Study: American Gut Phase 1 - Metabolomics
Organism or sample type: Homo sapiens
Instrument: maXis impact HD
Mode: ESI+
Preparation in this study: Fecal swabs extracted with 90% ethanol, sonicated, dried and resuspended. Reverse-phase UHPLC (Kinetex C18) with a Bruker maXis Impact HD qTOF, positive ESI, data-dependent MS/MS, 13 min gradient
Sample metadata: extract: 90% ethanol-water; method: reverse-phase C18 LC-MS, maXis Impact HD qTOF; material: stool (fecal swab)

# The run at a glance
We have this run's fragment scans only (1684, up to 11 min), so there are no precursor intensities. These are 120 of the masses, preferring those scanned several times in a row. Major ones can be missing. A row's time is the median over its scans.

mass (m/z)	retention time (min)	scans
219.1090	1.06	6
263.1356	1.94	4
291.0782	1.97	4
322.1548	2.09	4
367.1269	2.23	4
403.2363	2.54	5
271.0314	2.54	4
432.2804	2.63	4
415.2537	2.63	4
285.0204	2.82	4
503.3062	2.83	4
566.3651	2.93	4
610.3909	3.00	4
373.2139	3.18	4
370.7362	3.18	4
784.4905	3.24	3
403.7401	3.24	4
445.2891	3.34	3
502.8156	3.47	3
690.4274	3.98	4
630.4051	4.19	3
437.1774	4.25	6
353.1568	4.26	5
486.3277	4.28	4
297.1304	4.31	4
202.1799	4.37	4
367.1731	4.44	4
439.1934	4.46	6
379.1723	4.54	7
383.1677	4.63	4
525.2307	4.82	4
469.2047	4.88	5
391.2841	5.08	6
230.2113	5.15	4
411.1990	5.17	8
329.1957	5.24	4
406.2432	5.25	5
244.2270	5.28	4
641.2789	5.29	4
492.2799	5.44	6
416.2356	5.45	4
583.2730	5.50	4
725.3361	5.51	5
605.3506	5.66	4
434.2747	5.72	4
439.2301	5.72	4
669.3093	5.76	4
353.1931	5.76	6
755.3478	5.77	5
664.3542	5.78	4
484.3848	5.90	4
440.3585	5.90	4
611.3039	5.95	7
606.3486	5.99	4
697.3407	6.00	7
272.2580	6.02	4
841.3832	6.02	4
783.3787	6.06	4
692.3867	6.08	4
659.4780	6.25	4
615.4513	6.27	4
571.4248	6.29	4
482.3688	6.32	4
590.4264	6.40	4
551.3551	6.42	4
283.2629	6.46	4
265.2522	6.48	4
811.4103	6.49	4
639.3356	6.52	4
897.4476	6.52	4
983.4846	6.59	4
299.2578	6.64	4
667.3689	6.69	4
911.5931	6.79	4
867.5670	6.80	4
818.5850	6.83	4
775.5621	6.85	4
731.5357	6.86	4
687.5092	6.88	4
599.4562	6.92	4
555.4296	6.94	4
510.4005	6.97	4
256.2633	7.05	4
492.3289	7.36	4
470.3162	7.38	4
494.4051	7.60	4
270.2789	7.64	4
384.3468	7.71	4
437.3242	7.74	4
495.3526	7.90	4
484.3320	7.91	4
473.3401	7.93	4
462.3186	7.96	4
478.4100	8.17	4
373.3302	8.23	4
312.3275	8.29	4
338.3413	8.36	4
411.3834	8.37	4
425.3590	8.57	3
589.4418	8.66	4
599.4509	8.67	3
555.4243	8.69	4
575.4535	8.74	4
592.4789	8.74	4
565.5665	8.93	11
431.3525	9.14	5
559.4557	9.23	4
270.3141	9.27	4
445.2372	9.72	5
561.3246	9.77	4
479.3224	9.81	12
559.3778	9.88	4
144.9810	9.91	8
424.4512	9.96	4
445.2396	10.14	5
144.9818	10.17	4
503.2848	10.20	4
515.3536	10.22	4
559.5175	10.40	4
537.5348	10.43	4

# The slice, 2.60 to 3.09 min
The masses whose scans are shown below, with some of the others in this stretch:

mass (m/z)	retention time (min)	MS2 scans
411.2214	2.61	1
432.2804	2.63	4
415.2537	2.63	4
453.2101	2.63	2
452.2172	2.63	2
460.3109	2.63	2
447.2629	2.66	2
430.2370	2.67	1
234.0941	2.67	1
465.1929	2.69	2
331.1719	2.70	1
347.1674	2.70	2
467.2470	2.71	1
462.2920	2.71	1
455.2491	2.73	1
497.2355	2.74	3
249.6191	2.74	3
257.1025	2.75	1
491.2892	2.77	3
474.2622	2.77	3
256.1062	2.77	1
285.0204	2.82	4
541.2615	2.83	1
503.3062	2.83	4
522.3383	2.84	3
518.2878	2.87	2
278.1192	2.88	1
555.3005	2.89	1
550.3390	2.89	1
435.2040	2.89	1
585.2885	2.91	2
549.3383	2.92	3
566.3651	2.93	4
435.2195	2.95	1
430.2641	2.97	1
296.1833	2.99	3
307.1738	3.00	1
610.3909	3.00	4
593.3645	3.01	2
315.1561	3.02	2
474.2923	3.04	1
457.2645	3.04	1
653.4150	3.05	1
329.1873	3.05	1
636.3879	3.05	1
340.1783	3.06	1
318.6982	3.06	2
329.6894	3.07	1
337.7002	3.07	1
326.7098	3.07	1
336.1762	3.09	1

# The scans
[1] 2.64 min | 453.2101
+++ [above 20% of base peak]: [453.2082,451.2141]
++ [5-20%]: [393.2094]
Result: The ion is C18H38KO10+. This ion alone may not settle the call. Much of the strong signal is not assigned to this ion.

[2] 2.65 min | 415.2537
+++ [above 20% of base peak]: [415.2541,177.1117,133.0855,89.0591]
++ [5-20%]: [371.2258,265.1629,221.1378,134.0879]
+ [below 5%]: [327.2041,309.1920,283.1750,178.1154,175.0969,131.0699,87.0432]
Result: [M+H]+ of Nonaethylene glycol (C18H38O10); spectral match. O(CCOCCO)CCOCCOCCOCCOCCOCCOCCO. (Organic oxygen compounds / Organooxygen compounds).
Assigned peaks: m/z 415.2541 C18H39O10+ (precursor); m/z 371.2258 C16H35O9+ (loss of C2H4O); m/z 309.1920 C14H29O7+ (piece *CCOCCOCCOCCOCCOCCOCCO); m/z 283.1750 C12H27O7+ (piece *OCCOCCOCCOCCOCCOCCO); m/z 265.1629 C12H25O6+ (piece *CCOCCOCCOCCOCCOCCO); m/z 221.1378 C10H21O5+ (piece *CCOCCOCCOCCOCCO); m/z 175.0969 C8H15O4+; m/z 133.0855 C6H13O3+ (piece *CCOCCOCCO); m/z 131.0699 C6H11O3+; m/z 89.0591 C4H9O2+ (piece *CCOCCO); m/z 87.0432 C4H7O2+

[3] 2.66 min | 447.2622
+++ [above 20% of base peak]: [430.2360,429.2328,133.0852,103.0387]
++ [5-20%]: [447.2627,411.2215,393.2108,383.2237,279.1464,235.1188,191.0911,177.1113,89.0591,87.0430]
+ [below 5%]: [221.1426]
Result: By mass alone: 103.0387 C4H7O3+, 89.0591 C4H9O2+, 87.0430 C4H7O2+. Often a marker: 89.0591 (polyethylene glycol unit); isomers are possible.

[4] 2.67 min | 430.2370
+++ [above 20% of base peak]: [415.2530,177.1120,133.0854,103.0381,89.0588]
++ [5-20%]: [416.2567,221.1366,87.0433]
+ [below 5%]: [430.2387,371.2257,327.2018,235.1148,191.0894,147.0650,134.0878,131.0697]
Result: By mass alone: 103.0381 C4H7O3+, 89.0588 C4H9O2+, 87.0433 C4H7O2+. Often a marker: 89.0588 (polyethylene glycol unit); isomers are possible.

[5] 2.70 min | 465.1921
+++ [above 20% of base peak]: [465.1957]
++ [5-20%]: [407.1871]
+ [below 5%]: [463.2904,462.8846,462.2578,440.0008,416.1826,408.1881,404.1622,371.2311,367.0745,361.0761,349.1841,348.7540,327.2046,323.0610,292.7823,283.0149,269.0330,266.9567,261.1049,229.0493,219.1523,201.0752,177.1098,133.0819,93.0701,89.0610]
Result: Tentative composition C18H34NaO12+. A better scan would help confirm this.

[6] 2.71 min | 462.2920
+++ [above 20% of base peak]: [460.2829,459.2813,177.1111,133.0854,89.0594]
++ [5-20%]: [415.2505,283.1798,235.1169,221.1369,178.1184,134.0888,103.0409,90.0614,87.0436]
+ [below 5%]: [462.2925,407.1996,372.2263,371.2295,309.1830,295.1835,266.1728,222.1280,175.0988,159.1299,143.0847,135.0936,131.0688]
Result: Tentatively OCCOCCOCCOCCOCCOCCOCCOCCOCCOCO or a related isomer (C19H40O11, [M+NH4]+). Estimated probability 0.51.
Candidates for C19H40O11 [M+NH4]+, with the chance of each: OCCOCCOCCOCCOCCOCCOCCOCCOCCOCO, p=41%; OCCOCCOCCOCCOCCOCCOCCOCCOCC(O)CO (in silico), p=3%; other, p=56%
Assigned peaks: m/z 462.2925 C19H44NO11+ (precursor); m/z 415.2505 C18H39O10+ (loss of CH5NO); m/z 235.1169 C10H19O6+; m/z 221.1369 C10H21O5+; m/z 133.0854 C6H13O3+; m/z 89.0594 C4H9O2+; m/z 87.0436 C4H7O2+

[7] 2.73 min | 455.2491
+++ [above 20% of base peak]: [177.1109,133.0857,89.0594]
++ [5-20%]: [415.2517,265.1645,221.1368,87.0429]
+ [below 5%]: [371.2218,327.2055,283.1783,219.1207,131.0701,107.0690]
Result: Tentative composition C20H39O11+. A better scan would help confirm this. Estimated probability 0.83.
Assigned peaks: m/z 265.1645 C12H25O6+ (loss of C8H14O5); m/z 221.1368 C10H21O5+; m/z 133.0857 C6H13O3+; m/z 131.0701 C6H11O3+; m/z 89.0594 C4H9O2+

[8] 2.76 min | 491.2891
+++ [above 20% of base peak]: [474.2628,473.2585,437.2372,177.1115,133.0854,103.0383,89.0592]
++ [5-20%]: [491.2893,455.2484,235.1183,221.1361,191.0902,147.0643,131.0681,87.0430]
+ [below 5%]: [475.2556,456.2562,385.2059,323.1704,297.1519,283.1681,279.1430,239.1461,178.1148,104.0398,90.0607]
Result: Tentative composition C28H44O5P+. This spectrum alone may not be enough to confirm it.

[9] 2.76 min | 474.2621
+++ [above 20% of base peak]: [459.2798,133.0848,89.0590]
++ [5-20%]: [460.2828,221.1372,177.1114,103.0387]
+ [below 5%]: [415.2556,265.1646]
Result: By mass alone: 103.0387 C4H7O3+, 89.0590 C4H9O2+. Often a marker: 89.0590 (polyethylene glycol unit); isomers are possible.

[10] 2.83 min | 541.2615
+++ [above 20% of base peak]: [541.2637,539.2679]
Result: Tentative composition C22H46KO12+. This ion alone may not settle the call. Much of the strong signal is not assigned to this ion.

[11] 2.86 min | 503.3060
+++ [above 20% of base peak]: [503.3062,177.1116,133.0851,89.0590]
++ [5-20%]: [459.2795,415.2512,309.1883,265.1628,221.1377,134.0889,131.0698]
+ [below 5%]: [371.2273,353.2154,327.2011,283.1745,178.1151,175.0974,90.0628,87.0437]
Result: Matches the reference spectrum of undecaethylene glycol. Formula C22H46O12, ion [M+H]+, structure OCCOCCOCCOCCOCCOCCOCCOCCOCCOCCOCCO. Class: Organic oxygen compounds > Organooxygen compounds.
Assigned peaks: m/z 503.3062 C22H47O12+ (precursor); m/z 327.2011 C14H31O8+ (piece *OCCOCCOCCOCCOCCOCCOCCO); m/z 283.1745 C12H27O7+ (piece *OCCOCCOCCOCCOCCOCCO); m/z 265.1628 C12H25O6+ (piece *CCOCCOCCOCCOCCOCCO); m/z 221.1377 C10H21O5+ (piece *CCOCCOCCOCCOCCO); m/z 133.0851 C6H13O3+ (piece *CCOCCOCCO); m/z 131.0698 C6H11O3+; m/z 89.0590 C4H9O2+ (piece *CCOCCO); m/z 87.0437 C4H7O2+

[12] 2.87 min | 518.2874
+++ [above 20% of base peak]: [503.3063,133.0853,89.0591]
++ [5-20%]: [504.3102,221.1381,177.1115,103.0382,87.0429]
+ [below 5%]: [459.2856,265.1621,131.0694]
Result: By mass alone: 103.0382 C4H7O3+, 89.0591 C4H9O2+, 87.0429 C4H7O2+. Often a marker: 89.0591 (polyethylene glycol unit); isomers are possible.

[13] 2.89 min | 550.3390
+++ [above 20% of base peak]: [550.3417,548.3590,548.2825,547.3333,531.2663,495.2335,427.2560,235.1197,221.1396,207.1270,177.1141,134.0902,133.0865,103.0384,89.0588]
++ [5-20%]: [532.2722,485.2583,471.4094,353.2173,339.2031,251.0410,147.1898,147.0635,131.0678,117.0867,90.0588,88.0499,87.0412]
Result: By mass alone: 133.0865 C6H13O3+, 103.0384 C4H7O3+, 89.0588 C4H9O2+. Often a marker: 133.0865 (polyethylene glycol unit), 89.0588 (polyethylene glycol unit); isomers are possible.

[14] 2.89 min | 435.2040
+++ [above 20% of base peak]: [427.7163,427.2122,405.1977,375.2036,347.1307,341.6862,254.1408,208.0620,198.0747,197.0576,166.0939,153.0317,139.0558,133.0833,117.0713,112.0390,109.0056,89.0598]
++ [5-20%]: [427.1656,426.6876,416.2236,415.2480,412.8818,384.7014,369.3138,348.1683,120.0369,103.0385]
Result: By mass alone: 112.0390 C5H6NO2+, 103.0385 C4H7O3+, 89.0598 C4H9O2+. Often a marker: 89.0598 (polyethylene glycol unit); isomers are possible.

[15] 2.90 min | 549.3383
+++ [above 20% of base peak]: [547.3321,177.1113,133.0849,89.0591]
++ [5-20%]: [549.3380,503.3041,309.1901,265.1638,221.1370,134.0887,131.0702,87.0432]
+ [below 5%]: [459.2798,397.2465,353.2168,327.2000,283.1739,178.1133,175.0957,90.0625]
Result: By mass alone: 131.0702 C6H11O3+, 89.0591 C4H9O2+, 87.0432 C4H7O2+. Often a marker: 89.0591 (polyethylene glycol unit); isomers are possible.

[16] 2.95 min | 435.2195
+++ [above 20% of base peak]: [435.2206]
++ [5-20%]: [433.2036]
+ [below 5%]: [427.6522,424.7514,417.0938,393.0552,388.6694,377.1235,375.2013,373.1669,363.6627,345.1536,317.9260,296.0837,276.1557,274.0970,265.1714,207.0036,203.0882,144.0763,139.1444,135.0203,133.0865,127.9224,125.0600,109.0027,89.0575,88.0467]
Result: Tentative composition C18H36NaO10+. This ion alone may not settle the call.

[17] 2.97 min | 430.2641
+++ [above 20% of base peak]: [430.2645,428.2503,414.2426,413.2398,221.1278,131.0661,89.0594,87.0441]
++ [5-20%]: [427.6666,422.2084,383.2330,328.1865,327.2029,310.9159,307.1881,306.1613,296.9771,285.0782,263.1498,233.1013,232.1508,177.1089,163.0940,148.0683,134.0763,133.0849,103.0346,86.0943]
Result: Ion C18H40NO10+, likely [M+NH4]+ of C18H36O10; structure open. A better scan would help confirm this. Estimated probability 0.89.
Candidates for C18H36O10 [M+NH4]+, with the chance of each: CC(=O)OCCOCCOCCOCCOCCOCCOCCOCCO (in silico), p=16%; other, p=84%
Assigned peaks: m/z 430.2645 C18H40NO10+ (precursor); m/z 413.2398 C18H37O10+ (loss of NH3); m/z 233.1013 C10H17O6+; m/z 133.0849 C6H13O3+; m/z 89.0594 C4H9O2+; m/z 87.0441 C4H7O2+

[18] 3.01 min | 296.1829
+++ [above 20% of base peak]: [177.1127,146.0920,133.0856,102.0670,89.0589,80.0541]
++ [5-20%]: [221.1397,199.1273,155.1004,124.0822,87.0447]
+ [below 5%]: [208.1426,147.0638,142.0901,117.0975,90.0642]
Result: By mass alone: 89.0589 C4H9O2+, 87.0447 C4H7O2+. Often a marker: 89.0589 (polyethylene glycol unit); isomers are possible.

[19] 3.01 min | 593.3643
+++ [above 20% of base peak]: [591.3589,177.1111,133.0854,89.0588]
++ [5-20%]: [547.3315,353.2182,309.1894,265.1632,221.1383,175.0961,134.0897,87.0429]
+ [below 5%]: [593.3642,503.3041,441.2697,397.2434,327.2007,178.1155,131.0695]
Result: By mass alone: 89.0588 C4H9O2+, 87.0429 C4H7O2+. Often a marker: 89.0588 (polyethylene glycol unit); isomers are possible.

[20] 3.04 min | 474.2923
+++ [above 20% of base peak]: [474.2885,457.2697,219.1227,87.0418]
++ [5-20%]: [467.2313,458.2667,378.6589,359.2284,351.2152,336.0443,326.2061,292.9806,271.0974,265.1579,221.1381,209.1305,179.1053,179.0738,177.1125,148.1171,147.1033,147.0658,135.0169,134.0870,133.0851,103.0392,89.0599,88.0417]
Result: Tentative composition C20H44NO11+. A better scan would help confirm this.

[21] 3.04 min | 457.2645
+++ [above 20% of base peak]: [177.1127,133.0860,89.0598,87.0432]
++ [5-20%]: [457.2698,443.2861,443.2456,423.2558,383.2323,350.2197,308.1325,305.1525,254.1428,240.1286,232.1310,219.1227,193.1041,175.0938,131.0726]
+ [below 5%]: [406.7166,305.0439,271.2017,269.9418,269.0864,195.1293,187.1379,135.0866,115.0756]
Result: Tentative composition C20H41O11+. Estimated probability 0.85.
Candidates for C20H40O11 [M+H]+, with the chance of each: COC(=O)CCOCCOCCOCCOCCOCCOCCOCCOCCO, p=10%; CC(=O)OCCOCCOCCOCCOCCOCCOCCOCCOCCO (in silico), p=5%; other, p=85%
Assigned peaks: m/z 443.2456 C19H39O11+ (loss of CH2); m/z 269.0864 C9H17O9+ (loss of C11H24O2); m/z 219.1227 C10H19O5+; m/z 133.0860 C6H13O3+; m/z 115.0756 C6H11O2+; m/z 89.0598 C4H9O2+; m/z 87.0432 C4H7O2+

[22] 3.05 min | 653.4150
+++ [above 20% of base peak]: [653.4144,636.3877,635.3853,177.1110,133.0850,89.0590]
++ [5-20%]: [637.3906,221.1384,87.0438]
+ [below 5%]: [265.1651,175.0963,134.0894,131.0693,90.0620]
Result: By mass alone: 89.0590 C4H9O2+, 87.0438 C4H7O2+. Often a marker: 89.0590 (polyethylene glycol unit); isomers are possible.

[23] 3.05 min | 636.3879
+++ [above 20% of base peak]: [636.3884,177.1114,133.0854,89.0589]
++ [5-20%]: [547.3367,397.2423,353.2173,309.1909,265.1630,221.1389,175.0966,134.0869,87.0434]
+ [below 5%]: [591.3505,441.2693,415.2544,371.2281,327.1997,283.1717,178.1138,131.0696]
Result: By mass alone: 89.0589 C4H9O2+, 87.0434 C4H7O2+. Often a marker: 89.0589 (polyethylene glycol unit); isomers are possible.

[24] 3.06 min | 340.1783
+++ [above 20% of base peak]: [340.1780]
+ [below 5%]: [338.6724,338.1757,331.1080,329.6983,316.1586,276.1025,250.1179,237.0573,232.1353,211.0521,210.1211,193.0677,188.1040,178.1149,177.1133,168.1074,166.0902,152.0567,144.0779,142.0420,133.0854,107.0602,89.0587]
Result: By mass alone: 107.0602 C6H7N2+, 89.0587 C4H9O2+. Often a marker: 89.0587 (polyethylene glycol unit); isomers are possible.

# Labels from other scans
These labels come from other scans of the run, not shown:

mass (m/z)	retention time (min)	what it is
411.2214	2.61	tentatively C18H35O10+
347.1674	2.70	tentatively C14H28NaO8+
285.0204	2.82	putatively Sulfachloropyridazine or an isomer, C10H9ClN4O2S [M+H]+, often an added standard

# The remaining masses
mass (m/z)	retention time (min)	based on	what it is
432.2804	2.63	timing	probably [M+NH4]+ of the molecule that gives 415.2537 (putatively Nonaethylene glycol), usually a lab contaminant
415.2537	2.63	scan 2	putatively Nonaethylene glycol, C18H38O10 [M+H]+, usually a lab contaminant
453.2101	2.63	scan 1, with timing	probably [M+K]+ of the molecule that gives 415.2537 (putatively Nonaethylene glycol), usually a lab contaminant
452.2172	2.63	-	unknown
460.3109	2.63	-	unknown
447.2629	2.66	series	probably an ethoxylated polymer, in a series 44.026 Da apart in neutral mass
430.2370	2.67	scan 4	unknown
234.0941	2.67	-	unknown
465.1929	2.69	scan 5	tentatively C18H34NaO12+
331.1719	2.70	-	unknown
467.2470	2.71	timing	probably [M+Na]+ of the molecule that gives 462.2920 (tentatively OCCOCCOCCOCCOCCOCCOCCOCCOCCOCO or an isomer), usually a lab contaminant
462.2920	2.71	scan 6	tentatively OCCOCCOCCOCCOCCOCCOCCOCCOCCOCO or an isomer, C19H40O11 [M+NH4]+, usually a lab contaminant
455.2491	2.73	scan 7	tentatively C20H39O11+
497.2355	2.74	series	probably an ethoxylated polymer, in a series 44.026 Da apart in neutral mass
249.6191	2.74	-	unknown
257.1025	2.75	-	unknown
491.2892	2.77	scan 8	tentatively C28H44O5P+, in a PEG-type series, so probably a contaminant
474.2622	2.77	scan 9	unknown
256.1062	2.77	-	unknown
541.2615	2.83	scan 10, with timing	probably [M+K]+ of the molecule that gives 503.3062 (putatively undecaethylene glycol), usually a lab contaminant
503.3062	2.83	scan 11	putatively undecaethylene glycol, C22H46O12 [M+H]+, usually a lab contaminant
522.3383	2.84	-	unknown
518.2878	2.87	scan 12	unknown
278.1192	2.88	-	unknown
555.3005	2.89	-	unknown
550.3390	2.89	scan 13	unknown
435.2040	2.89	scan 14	unknown
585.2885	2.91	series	probably an ethoxylated polymer, in a series 44.026 Da apart in neutral mass
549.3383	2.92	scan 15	unknown
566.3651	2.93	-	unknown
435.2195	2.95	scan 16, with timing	probably [M+Na]+ of the molecule that gives 430.2641 (C18H36O10)
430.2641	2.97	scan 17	probably C18H36O10 [M+NH4]+
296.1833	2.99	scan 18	unknown
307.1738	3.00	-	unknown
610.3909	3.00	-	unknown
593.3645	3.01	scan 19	unknown
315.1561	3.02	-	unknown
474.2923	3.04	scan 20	tentatively C20H44NO11+
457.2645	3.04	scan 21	tentatively C20H41O11+
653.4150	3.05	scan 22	unknown
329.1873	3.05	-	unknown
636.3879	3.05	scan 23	unknown
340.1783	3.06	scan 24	unknown
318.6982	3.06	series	probably an ethoxylated polymer, in a series 44.026 Da apart in neutral mass
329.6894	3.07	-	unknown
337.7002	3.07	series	probably an ethoxylated polymer, in a series 44.026 Da apart in neutral mass
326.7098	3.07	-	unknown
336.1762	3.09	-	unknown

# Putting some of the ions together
- At 2.63 min, 3 masses probably come from one molecule, putatively Nonaethylene glycol (C18H38O10), usually a lab contaminant: 415.2537 [M+H]+, 432.2804 [M+NH4]+ and 453.2101 [M+K]+.
- At 2.71 min, 2 masses probably come from one molecule, tentatively OCCOCCOCCOCCOCCOCCOCCOCCOCCOCO or an isomer (C19H40O11), usually a lab contaminant: 462.2920 [M+NH4]+ and 467.2470 [M+Na]+.
- At 2.83 min, 2 masses probably come from one molecule, putatively undecaethylene glycol (C22H46O12), usually a lab contaminant: 503.3062 [M+H]+ and 541.2615 [M+K]+.
- At 2.97 min, 2 masses probably come from one molecule, C18H36O10: 430.2641 [M+NH4]+ and 435.2195 [M+Na]+.